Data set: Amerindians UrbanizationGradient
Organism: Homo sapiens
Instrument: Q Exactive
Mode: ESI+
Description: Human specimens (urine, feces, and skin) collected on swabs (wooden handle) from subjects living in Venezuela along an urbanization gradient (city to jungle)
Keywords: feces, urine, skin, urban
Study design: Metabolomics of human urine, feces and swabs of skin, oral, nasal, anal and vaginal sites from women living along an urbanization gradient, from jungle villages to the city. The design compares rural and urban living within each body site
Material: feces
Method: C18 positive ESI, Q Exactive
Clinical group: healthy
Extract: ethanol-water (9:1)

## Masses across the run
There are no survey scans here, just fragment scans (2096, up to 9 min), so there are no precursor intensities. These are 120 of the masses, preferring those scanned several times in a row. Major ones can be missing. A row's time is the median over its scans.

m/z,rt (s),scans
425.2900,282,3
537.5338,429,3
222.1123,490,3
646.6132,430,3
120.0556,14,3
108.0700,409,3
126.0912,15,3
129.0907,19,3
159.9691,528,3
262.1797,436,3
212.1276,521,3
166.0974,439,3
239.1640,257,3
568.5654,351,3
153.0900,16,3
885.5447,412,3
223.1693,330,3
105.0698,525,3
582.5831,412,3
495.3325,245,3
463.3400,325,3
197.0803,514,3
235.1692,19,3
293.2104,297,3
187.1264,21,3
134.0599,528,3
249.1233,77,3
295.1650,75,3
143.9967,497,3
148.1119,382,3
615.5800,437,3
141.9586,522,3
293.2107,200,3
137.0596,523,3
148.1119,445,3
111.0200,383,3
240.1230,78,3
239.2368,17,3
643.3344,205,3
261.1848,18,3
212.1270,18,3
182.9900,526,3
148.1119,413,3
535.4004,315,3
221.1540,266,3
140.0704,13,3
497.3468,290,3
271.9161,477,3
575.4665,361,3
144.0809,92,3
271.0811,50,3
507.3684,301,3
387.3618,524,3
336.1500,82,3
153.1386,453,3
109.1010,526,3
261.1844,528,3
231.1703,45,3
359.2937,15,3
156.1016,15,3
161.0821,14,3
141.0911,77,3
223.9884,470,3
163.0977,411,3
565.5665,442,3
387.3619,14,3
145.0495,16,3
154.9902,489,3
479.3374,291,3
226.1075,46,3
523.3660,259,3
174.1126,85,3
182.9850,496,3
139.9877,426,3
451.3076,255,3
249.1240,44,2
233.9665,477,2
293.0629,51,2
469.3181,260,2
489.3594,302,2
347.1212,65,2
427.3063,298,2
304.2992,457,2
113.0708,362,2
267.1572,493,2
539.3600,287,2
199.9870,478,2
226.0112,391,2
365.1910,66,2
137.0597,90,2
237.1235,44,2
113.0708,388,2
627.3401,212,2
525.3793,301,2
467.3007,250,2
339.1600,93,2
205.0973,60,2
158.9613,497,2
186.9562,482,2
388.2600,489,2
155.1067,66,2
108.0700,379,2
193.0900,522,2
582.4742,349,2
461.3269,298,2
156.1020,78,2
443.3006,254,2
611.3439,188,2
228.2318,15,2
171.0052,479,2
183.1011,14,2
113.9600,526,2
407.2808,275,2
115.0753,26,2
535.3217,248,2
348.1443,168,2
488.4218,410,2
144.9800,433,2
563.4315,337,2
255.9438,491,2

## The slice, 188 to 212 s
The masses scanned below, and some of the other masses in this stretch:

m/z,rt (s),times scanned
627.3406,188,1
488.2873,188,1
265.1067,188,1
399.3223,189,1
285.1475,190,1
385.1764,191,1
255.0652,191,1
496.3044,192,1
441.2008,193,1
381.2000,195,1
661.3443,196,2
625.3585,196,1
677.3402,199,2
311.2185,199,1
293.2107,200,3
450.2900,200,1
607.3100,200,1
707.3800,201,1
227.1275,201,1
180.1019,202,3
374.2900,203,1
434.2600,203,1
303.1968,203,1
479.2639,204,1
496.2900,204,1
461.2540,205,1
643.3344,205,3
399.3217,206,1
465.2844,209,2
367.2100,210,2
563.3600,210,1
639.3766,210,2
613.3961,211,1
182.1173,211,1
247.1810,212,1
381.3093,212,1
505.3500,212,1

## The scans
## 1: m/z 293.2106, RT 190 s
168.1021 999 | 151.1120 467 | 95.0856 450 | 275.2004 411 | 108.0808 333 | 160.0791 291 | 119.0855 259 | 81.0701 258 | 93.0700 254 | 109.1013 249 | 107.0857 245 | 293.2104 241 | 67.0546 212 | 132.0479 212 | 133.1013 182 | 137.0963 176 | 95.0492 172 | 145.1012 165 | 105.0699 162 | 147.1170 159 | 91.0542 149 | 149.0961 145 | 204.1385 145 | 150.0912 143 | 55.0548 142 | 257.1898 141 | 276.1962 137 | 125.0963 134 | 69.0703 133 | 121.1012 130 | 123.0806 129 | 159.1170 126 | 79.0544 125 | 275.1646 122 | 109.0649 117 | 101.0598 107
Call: Ion formula C18H29O3+; adduct and structure open. Confidence 1.00. Class: Fatty Acyls.
Peak formulas, by exact mass: 293.2104 = C18H29O3+ (precursor); 275.2004 = C18H27O2+ (H2O lost); 257.1898 = C18H25O+ (2 H2O lost); 159.1170 = C12H15+; 151.1120 = C10H15O+; 149.0961 = C10H13O+; 147.1170 = C11H15+; 145.1012 = C11H13+; 137.0963 = C9H13O+; 133.1013 = C10H13+; 125.0963 = C8H13O+; 123.0806 = C8H11O+; 119.0855 = C9H11+; 109.1013 = C8H13+; 109.0649 = C7H9O+; 107.0857 = C8H11+; 105.0699 = C8H9+; 101.0598 = C5H9O2+; 95.0856 = C7H11+; 95.0492 = C6H7O+; 93.0700 = C7H9+; 91.0542 = C7H7+; 81.0701 = C6H9+; 79.0544 = C6H7+; 69.0703 = C5H9+; 67.0546 = C5H7+; 55.0548 = C4H7+

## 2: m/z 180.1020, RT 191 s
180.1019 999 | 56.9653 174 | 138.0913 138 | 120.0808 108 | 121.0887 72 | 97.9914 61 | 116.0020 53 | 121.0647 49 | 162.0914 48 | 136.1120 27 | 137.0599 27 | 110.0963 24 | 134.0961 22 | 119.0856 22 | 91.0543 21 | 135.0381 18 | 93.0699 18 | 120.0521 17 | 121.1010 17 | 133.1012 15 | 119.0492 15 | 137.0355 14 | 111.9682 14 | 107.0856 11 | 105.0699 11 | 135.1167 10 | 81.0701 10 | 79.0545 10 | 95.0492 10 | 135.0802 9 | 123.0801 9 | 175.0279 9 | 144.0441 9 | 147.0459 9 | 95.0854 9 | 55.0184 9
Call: Ion formula C10H14NO2+; adduct and structure open. Possibly formed in the source. Confidence 0.99.
Peak formulas, by exact mass: 180.1019 = C10H14NO2+ (precursor); 162.0914 = C10H12NO+ (H2O lost); 138.0913 = C8H12NO+ (C2H2O lost); 137.0599 = C8H9O2+ (C2H5N lost); 136.1120 = C9H14N+ (CO2 lost); 135.0802 = C9H11O+ (CH3NO lost); 134.0961 = C9H12N+ (CH2O2 lost); 123.0801 = C8H11O+ (C2H3NO lost); 121.0647 = C8H9O+ (C2H5NO lost); 120.0808 = C8H10N+ (C2H4O2 lost); 119.0856 = C9H11+ (CH3NO2 lost); 119.0492 = C8H7O+ (C2H7NO lost); 110.0963 = C7H12N+ (C3H2O2 lost); 107.0856 = C8H11+ (C2H3NO2 lost); 105.0699 = C8H9+ (C2H5NO2 lost); 95.0854 = C7H11+ (C3H3NO2 lost); 95.0492 = C6H7O+ (C4H7NO lost); 93.0699 = C7H9+ (C3H5NO2 lost); 91.0543 = C7H7+ (C3H7NO2 lost); 81.0701 = C6H9+ (C4H5NO2 lost); 79.0545 = C6H7+; 55.0184 = C3H3O+

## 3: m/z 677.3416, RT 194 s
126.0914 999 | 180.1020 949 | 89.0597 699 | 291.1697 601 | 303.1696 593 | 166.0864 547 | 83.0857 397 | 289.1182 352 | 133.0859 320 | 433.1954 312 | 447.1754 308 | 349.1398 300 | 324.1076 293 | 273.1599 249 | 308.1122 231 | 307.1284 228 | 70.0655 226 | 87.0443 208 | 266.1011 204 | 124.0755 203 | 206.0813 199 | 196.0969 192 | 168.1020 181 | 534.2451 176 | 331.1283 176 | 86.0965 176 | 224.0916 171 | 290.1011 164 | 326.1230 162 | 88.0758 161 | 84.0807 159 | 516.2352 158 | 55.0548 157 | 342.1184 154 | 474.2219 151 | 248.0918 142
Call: Fragments with one fitting formula: 89.0597 C4H9O2+, 88.0758 C4H10NO+, 87.0443 C4H7O2+, 86.0965 C5H12N+, 84.0807 C5H10N+, 83.0857 C6H11+, 70.0655 C4H8N+, 55.0548 C4H7+. Often a marker: 89.0597 (polyethylene glycol unit), 86.0965 (leucine or isoleucine immonium), 84.0807 (lysine or pipecolate immonium); isomers are possible.

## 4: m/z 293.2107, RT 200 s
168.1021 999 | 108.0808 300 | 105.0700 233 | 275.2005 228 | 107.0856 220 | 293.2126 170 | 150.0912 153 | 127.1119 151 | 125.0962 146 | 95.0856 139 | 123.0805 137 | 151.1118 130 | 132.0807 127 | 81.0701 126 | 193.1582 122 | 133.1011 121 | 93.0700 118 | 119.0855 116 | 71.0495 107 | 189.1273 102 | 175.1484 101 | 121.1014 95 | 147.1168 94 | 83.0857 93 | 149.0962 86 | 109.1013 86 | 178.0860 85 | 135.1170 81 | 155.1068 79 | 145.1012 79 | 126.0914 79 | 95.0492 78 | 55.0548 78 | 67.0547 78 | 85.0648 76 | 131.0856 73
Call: C18H29O3+; most likely C18H28O3 as [M+H]+. No structure assigned. Confidence 0.79.
Peak formulas, by exact mass: 293.2126 = C18H29O3+ (precursor); 275.2005 = C18H27O2+ (H2O lost); 193.1582 = C13H21O+; 189.1273 = C13H17O+; 175.1484 = C13H19+; 155.1068 = C9H15O2+; 151.1118 = C10H15O+; 149.0962 = C10H13O+; 147.1168 = C11H15+; 145.1012 = C11H13+; 135.1170 = C10H15+; 133.1011 = C10H13+; 131.0856 = C10H11+; 127.1119 = C8H15O+; 125.0962 = C8H13O+; 123.0805 = C8H11O+; 119.0855 = C9H11+; 109.1013 = C8H13+; 107.0856 = C8H11+; 105.0700 = C8H9+; 95.0856 = C7H11+; 95.0492 = C6H7O+; 93.0700 = C7H9+; 85.0648 = C5H9O+; 83.0857 = C6H11+; 81.0701 = C6H9+; 71.0495 = C4H7O+; 67.0547 = C5H7+; 55.0548 = C4H7+

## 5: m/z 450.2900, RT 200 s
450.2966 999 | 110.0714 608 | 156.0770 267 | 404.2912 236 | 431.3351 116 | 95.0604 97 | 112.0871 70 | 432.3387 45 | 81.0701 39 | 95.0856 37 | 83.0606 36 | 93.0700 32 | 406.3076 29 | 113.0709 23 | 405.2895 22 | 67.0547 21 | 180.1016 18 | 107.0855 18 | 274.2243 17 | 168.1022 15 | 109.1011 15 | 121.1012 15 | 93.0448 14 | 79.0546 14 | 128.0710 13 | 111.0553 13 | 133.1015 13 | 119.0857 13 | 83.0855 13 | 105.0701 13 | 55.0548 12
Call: Fragments with one fitting formula: 95.0856 C7H11+, 95.0604 C5H7N2+, 93.0700 C7H9+, 83.0606 C4H7N2+, 81.0701 C6H9+.

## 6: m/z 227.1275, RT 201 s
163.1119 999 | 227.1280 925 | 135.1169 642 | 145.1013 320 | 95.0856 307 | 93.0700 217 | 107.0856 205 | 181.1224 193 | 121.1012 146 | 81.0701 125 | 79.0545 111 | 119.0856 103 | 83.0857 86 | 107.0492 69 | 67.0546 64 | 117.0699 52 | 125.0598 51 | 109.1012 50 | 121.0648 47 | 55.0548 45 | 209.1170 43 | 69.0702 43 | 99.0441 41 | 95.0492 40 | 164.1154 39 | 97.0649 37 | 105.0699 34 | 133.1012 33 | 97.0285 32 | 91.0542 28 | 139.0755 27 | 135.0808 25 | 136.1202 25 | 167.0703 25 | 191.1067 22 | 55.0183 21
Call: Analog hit: Dodecanedioic acid | O=C(O)CCCCCCCCCCC(=O)O | [M+H]+ | delta -4.0313 | -H4. Likely C12H18O4, observed as [M+H]+. Most simply four fewer hydrogens (two more double bonds or rings), position undetermined. The link is tentative.
Peak formulas, by exact mass: 227.1280 = C12H19O4+ (precursor); 209.1170 = C12H17O3+ (H2O lost); 191.1067 = C12H15O2+ (2 H2O lost); 181.1224 = C11H17O2+ (CH2O2 lost); 163.1119 = C11H15O+ (CH2O2 + H2O lost); 145.1013 = C11H13+; 135.1169 = C10H15+ (C2H4O4 lost); 133.1012 = C10H13+ (C2H6O4 lost); 125.0598 = C7H9O2+; 121.0648 = C8H9O+; 119.0856 = C9H11+; 117.0699 = C9H9+; 109.1012 = C8H13+; 107.0856 = C8H11+; 107.0492 = C7H7O+; 105.0699 = C8H9+; 97.0649 = C6H9O+; 97.0285 = C5H5O2+; 95.0856 = C7H11+; 95.0492 = C6H7O+; 93.0700 = C7H9+; 91.0542 = C7H7+; 83.0857 = C6H11+; 81.0701 = C6H9+; 79.0545 = C6H7+; 69.0702 = C5H9+; 67.0546 = C5H7+; 55.0548 = C4H7+

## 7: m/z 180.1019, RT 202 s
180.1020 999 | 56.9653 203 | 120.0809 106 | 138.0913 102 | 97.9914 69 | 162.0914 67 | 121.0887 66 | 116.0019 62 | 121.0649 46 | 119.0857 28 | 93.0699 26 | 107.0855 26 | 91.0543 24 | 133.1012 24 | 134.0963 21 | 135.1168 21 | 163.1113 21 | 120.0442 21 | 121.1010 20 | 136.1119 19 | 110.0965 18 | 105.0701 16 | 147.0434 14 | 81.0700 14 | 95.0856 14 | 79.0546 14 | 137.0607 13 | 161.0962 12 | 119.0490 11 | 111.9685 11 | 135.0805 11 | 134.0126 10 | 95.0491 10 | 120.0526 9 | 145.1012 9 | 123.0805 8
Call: Ion formula C10H14NO2+; adduct and structure open. Confidence 0.99.
Peak formulas, by exact mass: 180.1020 = C10H14NO2+ (precursor); 162.0914 = C10H12NO+ (H2O lost); 138.0913 = C8H12NO+ (C2H2O lost); 137.0607 = C8H9O2+ (C2H5N lost); 136.1119 = C9H14N+ (CO2 lost); 135.0805 = C9H11O+ (CH3NO lost); 134.0963 = C9H12N+ (CH2O2 lost); 123.0805 = C8H11O+ (C2H3NO lost); 121.0649 = C8H9O+ (C2H5NO lost); 120.0809 = C8H10N+ (C2H4O2 lost); 120.0442 = C7H6NO+ (C3H8O lost); 119.0857 = C9H11+ (CH3NO2 lost); 119.0490 = C8H7O+ (C2H7NO lost); 110.0965 = C7H12N+ (C3H2O2 lost); 107.0855 = C8H11+ (C2H3NO2 lost); 105.0701 = C8H9+ (C2H5NO2 lost); 95.0856 = C7H11+ (C3H3NO2 lost); 95.0491 = C6H7O+ (C4H7NO lost); 93.0699 = C7H9+ (C3H5NO2 lost); 91.0543 = C7H7+ (C3H7NO2 lost); 81.0700 = C6H9+ (C4H5NO2 lost); 79.0546 = C6H7+

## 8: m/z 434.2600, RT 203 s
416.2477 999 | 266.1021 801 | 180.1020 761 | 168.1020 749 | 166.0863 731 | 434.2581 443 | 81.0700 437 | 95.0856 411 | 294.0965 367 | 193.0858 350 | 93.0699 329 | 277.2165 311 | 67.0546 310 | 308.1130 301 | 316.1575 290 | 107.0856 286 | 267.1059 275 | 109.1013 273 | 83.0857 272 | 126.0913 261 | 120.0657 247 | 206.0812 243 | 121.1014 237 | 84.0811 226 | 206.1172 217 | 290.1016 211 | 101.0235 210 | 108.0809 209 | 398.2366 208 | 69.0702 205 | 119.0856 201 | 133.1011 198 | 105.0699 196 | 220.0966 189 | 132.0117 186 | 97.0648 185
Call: C21H40NO6S+; most likely C21H39NO6S as [M+H]+. No structure assigned. A better scan would help confirm this. Confidence 0.72.
Peak formulas, by exact mass: 434.2581 = C21H40NO6S+ (precursor); 416.2477 = C21H38NO5S+ (H2O lost); 398.2366 = C21H36NO4S+ (2 H2O lost); 316.1575 = C15H26NO4S+; 277.2165 = C18H29O2+; 220.0966 = C12H14NO3+; 206.1172 = C12H16NO2+; 206.0812 = C11H12NO3+; 193.0858 = C11H13O3+; 180.1020 = C10H14NO2+; 168.1020 = C9H14NO2+; 166.0863 = C9H12NO2+; 133.1011 = C10H13+; 132.0117 = C4H6NO2S+; 126.0913 = C7H12NO+; 120.0657 = C4H10NO3+; 119.0856 = C9H11+; 109.1013 = C8H13+; 108.0809 = C7H10N+; 107.0856 = C8H11+; 105.0699 = C8H9+; 101.0235 = C4H5O3+; 97.0648 = C6H9O+; 95.0856 = C7H11+; 93.0699 = C7H9+; 84.0811 = C5H10N+; 83.0857 = C6H11+; 81.0700 = C6H9+; 69.0702 = C5H9+; 67.0546 = C5H7+

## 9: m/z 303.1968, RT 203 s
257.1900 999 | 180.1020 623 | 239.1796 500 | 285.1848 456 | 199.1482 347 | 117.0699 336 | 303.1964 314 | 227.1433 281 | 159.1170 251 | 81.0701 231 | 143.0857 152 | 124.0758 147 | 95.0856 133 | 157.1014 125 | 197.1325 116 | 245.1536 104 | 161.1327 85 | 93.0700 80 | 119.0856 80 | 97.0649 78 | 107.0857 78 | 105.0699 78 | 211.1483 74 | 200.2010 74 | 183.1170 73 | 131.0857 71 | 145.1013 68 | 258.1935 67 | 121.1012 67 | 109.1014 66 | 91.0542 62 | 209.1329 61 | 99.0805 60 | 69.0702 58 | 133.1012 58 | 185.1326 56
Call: Ion formula C19H27O3+; adduct and structure open. Confidence 1.00.
Peak formulas, by exact mass: 303.1964 = C19H27O3+ (precursor); 285.1848 = C19H25O2+ (H2O lost); 257.1900 = C18H25O+ (CH2O2 lost); 245.1536 = C16H21O2+ (C3H6O lost); 239.1796 = C18H23+ (CH2O2 + H2O lost); 227.1433 = C16H19O+ (C3H8O2 lost); 211.1483 = C16H19+ (C3H8O3 lost); 209.1329 = C16H17+; 199.1482 = C15H19+; 197.1325 = C15H17+; 185.1326 = C14H17+; 183.1170 = C14H15+; 161.1327 = C12H17+; 159.1170 = C12H15+; 157.1014 = C12H13+; 145.1013 = C11H13+; 143.0857 = C11H11+; 133.1012 = C10H13+; 131.0857 = C10H11+; 119.0856 = C9H11+; 117.0699 = C9H9+; 109.1014 = C8H13+; 107.0857 = C8H11+; 105.0699 = C8H9+; 99.0805 = C6H11O+; 97.0649 = C6H9O+; 95.0856 = C7H11+; 93.0700 = C7H9+; 91.0542 = C7H7+; 81.0701 = C6H9+; 69.0702 = C5H9+

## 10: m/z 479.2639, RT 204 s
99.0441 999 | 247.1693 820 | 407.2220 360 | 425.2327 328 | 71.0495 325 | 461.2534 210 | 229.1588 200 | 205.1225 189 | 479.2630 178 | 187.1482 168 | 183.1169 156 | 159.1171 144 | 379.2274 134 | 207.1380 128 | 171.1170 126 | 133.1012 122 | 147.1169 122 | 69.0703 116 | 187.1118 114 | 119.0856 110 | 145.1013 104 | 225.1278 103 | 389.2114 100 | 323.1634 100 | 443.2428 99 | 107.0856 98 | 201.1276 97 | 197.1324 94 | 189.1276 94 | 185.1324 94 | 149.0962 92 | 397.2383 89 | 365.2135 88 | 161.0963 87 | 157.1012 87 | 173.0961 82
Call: C26H39O8+; most likely C26H38O8 as [M+H]+. No structure assigned. Confidence 0.83.
Peak formulas, by exact mass: 479.2630 = C26H39O8+ (precursor); 461.2534 = C26H37O7+ (H2O lost); 443.2428 = C26H35O6+ (2 H2O lost); 425.2327 = C26H33O5+ (3 H2O lost); 407.2220 = C26H31O4+; 397.2383 = C25H33O4+; 389.2114 = C26H29O3+; 379.2274 = C25H31O3+; 365.2135 = C24H29O3+; 247.1693 = C16H23O2+; 229.1588 = C16H21O+; 225.1278 = C16H17O+; 207.1380 = C13H19O2+; 205.1225 = C13H17O2+; 201.1276 = C14H17O+; 197.1324 = C15H17+; 189.1276 = C13H17O+; 187.1482 = C14H19+; 187.1118 = C13H15O+; 185.1324 = C14H17+; 183.1169 = C14H15+; 173.0961 = C12H13O+; 171.1170 = C13H15+; 161.0963 = C11H13O+; 159.1171 = C12H15+; 157.1012 = C12H13+; 149.0962 = C10H13O+; 147.1169 = C11H15+; 145.1013 = C11H13+; 133.1012 = C10H13+; 119.0856 = C9H11+; 107.0856 = C8H11+; 99.0441 = C5H7O2+; 71.0495 = C4H7O+; 69.0703 = C5H9+

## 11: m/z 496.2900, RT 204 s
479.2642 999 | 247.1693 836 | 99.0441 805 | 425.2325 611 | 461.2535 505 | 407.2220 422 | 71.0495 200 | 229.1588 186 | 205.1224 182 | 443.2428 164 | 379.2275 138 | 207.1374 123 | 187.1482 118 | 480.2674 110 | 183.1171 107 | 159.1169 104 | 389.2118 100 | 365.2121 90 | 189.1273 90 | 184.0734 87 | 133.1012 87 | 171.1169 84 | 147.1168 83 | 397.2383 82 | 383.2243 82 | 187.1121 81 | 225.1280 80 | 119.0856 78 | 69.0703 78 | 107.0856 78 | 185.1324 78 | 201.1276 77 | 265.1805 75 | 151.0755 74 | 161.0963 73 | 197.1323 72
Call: Elutes with scan 10, and together they fit one molecule, C26H38O8, as [M+H]+ there and [M+NH4]+ here. So this ion is probably C26H42NO8+.
Peak formulas, by exact mass: 479.2642 = C26H39O8+ (NH3 lost); 461.2535 = C26H37O7+ (H2O + NH3 lost); 443.2428 = C26H35O6+ (2 H2O + NH3 lost); 425.2325 = C26H33O5+; 407.2220 = C26H31O4+; 397.2383 = C25H33O4+; 383.2243 = C24H31O4+; 379.2275 = C25H31O3+; 365.2121 = C24H29O3+; 265.1805 = C16H25O3+; 247.1693 = C16H23O2+; 229.1588 = C16H21O+; 225.1280 = C16H17O+; 207.1374 = C13H19O2+; 205.1224 = C13H17O2+; 201.1276 = C14H17O+; 197.1323 = C15H17+; 189.1273 = C13H17O+; 187.1482 = C14H19+; 187.1121 = C13H15O+; 185.1324 = C14H17+; 183.1171 = C14H15+; 171.1169 = C13H15+; 161.0963 = C11H13O+; 159.1169 = C12H15+; 151.0755 = C9H11O2+; 147.1168 = C11H15+; 133.1012 = C10H13+; 119.0856 = C9H11+; 107.0856 = C8H11+; 99.0441 = C5H7O2+; 71.0495 = C4H7O+; 69.0703 = C5H9+

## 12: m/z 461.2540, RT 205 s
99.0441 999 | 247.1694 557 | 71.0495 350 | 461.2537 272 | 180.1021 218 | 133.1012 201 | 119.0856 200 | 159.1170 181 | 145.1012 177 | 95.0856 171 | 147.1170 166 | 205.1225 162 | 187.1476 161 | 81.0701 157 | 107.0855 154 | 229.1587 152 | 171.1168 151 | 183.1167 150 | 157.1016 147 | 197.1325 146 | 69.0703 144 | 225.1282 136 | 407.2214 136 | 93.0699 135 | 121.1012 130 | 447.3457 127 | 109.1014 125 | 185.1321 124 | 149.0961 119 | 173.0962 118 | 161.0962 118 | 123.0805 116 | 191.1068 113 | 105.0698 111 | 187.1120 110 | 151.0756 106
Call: Comes out with scan 10, and the two masses fit one molecule, C26H38O8, as [M+H]+ there and [M+H-H2O]+ here. So this ion is probably C26H37O7+.
Peak formulas, by exact mass: 461.2537 = C26H37O7+ (precursor); 407.2214 = C26H31O4+ (3 H2O lost); 247.1694 = C16H23O2+; 229.1587 = C16H21O+; 225.1282 = C16H17O+; 205.1225 = C13H17O2+; 197.1325 = C15H17+; 191.1068 = C12H15O2+; 187.1476 = C14H19+; 187.1120 = C13H15O+; 185.1321 = C14H17+; 183.1167 = C14H15+; 173.0962 = C12H13O+; 171.1168 = C13H15+; 161.0962 = C11H13O+; 159.1170 = C12H15+; 157.1016 = C12H13+; 151.0756 = C9H11O2+; 149.0961 = C10H13O+; 147.1170 = C11H15+; 145.1012 = C11H13+; 133.1012 = C10H13+; 123.0805 = C8H11O+; 119.0856 = C9H11+; 109.1014 = C8H13+; 107.0855 = C8H11+; 105.0698 = C8H9+; 99.0441 = C5H7O2+; 95.0856 = C7H11+; 93.0699 = C7H9+; 81.0701 = C6H9+; 71.0495 = C4H7O+; 69.0703 = C5H9+

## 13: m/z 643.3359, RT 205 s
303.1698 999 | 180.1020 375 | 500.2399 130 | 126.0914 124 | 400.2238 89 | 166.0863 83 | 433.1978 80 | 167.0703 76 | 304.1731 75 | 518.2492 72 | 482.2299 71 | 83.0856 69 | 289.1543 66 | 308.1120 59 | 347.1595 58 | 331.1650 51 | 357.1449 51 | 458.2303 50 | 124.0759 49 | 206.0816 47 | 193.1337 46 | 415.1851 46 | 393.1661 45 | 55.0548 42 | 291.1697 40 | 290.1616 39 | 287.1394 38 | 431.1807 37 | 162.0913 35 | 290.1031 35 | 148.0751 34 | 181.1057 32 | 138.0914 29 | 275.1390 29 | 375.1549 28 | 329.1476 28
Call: C33H47N4O9+; most likely C33H46N4O9 as [M+H]+. No structure assigned. Confidence 0.81.
Peak formulas, by exact mass: 518.2492 = C26H36N3O8+; 458.2303 = C24H32N3O6+; 433.1978 = C22H29N2O7+; 400.2238 = C22H30N3O4+; 393.1661 = C19H25N2O7+; 357.1449 = C19H21N2O5+; 347.1595 = C18H23N2O5+; 331.1650 = C18H23N2O4+; 308.1120 = C15H18NO6+; 303.1698 = C17H23N2O3+; 291.1697 = C16H23N2O3+; 289.1543 = C16H21N2O3+; 206.0816 = C11H12NO3+; 193.1337 = C11H17N2O+; 180.1020 = C10H14NO2+; 167.0703 = C9H11O3+; 166.0863 = C9H12NO2+; 126.0914 = C7H12NO+; 124.0759 = C7H10NO+; 83.0856 = C6H11+; 55.0548 = C4H7+

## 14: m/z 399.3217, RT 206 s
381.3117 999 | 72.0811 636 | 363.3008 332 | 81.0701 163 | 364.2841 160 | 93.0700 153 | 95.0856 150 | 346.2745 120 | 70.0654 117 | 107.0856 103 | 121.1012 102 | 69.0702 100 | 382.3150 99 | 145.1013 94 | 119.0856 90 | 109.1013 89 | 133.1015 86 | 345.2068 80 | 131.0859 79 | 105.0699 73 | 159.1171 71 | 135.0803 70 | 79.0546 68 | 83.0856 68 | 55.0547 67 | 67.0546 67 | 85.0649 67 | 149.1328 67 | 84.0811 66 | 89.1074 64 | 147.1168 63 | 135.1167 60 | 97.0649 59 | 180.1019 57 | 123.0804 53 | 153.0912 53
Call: C22H43N2O4+; most likely C22H42N2O4 as [M+H]+. No structure assigned. Confidence 0.87.
Peak formulas, by exact mass: 381.3117 = C22H41N2O3+ (H2O lost); 364.2841 = C22H38NO3+ (H2O + NH3 lost); 363.3008 = C22H39N2O2+ (2 H2O lost); 346.2745 = C22H36NO2+ (2 H2O + NH3 lost); 180.1019 = C10H14NO2+; 159.1171 = C12H15+; 153.0912 = C9H13O2+; 149.1328 = C11H17+; 147.1168 = C11H15+; 145.1013 = C11H13+; 135.1167 = C10H15+; 135.0803 = C9H11O+; 133.1015 = C10H13+; 131.0859 = C10H11+; 123.0804 = C8H11O+; 119.0856 = C9H11+; 109.1013 = C8H13+; 107.0856 = C8H11+; 105.0699 = C8H9+; 97.0649 = C6H9O+; 95.0856 = C7H11+; 93.0700 = C7H9+; 89.1074 = C4H13N2+; 85.0649 = C5H9O+; 84.0811 = C5H10N+; 83.0856 = C6H11+; 81.0701 = C6H9+; 79.0546 = C6H7+; 72.0811 = C4H10N+; 70.0654 = C4H8N+; 69.0702 = C5H9+; 67.0546 = C5H7+; 55.0547 = C4H7+

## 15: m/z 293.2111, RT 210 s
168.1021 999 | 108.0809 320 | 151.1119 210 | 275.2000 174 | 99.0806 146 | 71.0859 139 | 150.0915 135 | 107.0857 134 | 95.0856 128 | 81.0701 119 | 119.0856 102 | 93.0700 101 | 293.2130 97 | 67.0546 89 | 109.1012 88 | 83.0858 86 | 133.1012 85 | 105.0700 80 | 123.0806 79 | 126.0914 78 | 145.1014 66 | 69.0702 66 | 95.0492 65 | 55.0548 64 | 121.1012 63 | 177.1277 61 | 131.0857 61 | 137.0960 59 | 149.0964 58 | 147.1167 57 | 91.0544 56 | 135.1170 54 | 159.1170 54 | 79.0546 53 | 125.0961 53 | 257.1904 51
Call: Ion formula C18H29O3+; adduct and structure open. Much of the strong signal is not assigned to this ion.

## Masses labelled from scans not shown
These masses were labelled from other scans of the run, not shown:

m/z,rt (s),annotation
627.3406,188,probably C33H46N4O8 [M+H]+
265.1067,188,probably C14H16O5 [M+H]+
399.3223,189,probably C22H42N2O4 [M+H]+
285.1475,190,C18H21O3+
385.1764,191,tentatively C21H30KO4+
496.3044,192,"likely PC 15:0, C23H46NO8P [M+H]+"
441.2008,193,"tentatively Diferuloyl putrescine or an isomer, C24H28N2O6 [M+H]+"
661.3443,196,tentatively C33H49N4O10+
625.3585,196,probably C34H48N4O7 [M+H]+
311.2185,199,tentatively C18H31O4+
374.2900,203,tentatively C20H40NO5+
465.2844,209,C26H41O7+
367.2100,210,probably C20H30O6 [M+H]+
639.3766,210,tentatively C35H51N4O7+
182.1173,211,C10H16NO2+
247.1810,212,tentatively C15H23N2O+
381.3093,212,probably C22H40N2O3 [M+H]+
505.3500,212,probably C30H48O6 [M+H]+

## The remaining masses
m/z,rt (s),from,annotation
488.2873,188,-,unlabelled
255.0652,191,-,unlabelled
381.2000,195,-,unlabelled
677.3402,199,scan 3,unlabelled
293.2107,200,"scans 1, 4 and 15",probably C18H28O3 [M+H]+
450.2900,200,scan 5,unlabelled
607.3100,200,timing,probably [M+H-2H2O]+ of the molecule that gives 643.3344 (C33H46N4O9)
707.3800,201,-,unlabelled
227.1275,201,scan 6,probably C12H18O4 [M+H]+
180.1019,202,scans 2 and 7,C10H14NO2+
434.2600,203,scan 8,probably C21H39NO6S [M+H]+
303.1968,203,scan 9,C19H27O3+
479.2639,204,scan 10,probably C26H38O8 [M+H]+
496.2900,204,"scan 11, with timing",probably [M+NH4]+ of the molecule that gives 479.2639 (C26H38O8)
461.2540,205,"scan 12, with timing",probably [M+H-H2O]+ of the molecule that gives 479.2639 (C26H38O8)
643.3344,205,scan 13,probably C33H46N4O9 [M+H]+
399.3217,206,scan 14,probably C22H42N2O4 [M+H]+
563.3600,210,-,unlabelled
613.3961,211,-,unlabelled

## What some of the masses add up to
- At 204 s, 3 masses probably come from one molecule, C26H38O8: 479.2639 [M+H]+, 496.2900 [M+NH4]+ and 461.2540 [M+H-H2O]+.
- At 205 s, 2 masses probably come from one molecule, C33H46N4O9: 643.3344 [M+H]+ and 607.3100 [M+H-2H2O]+.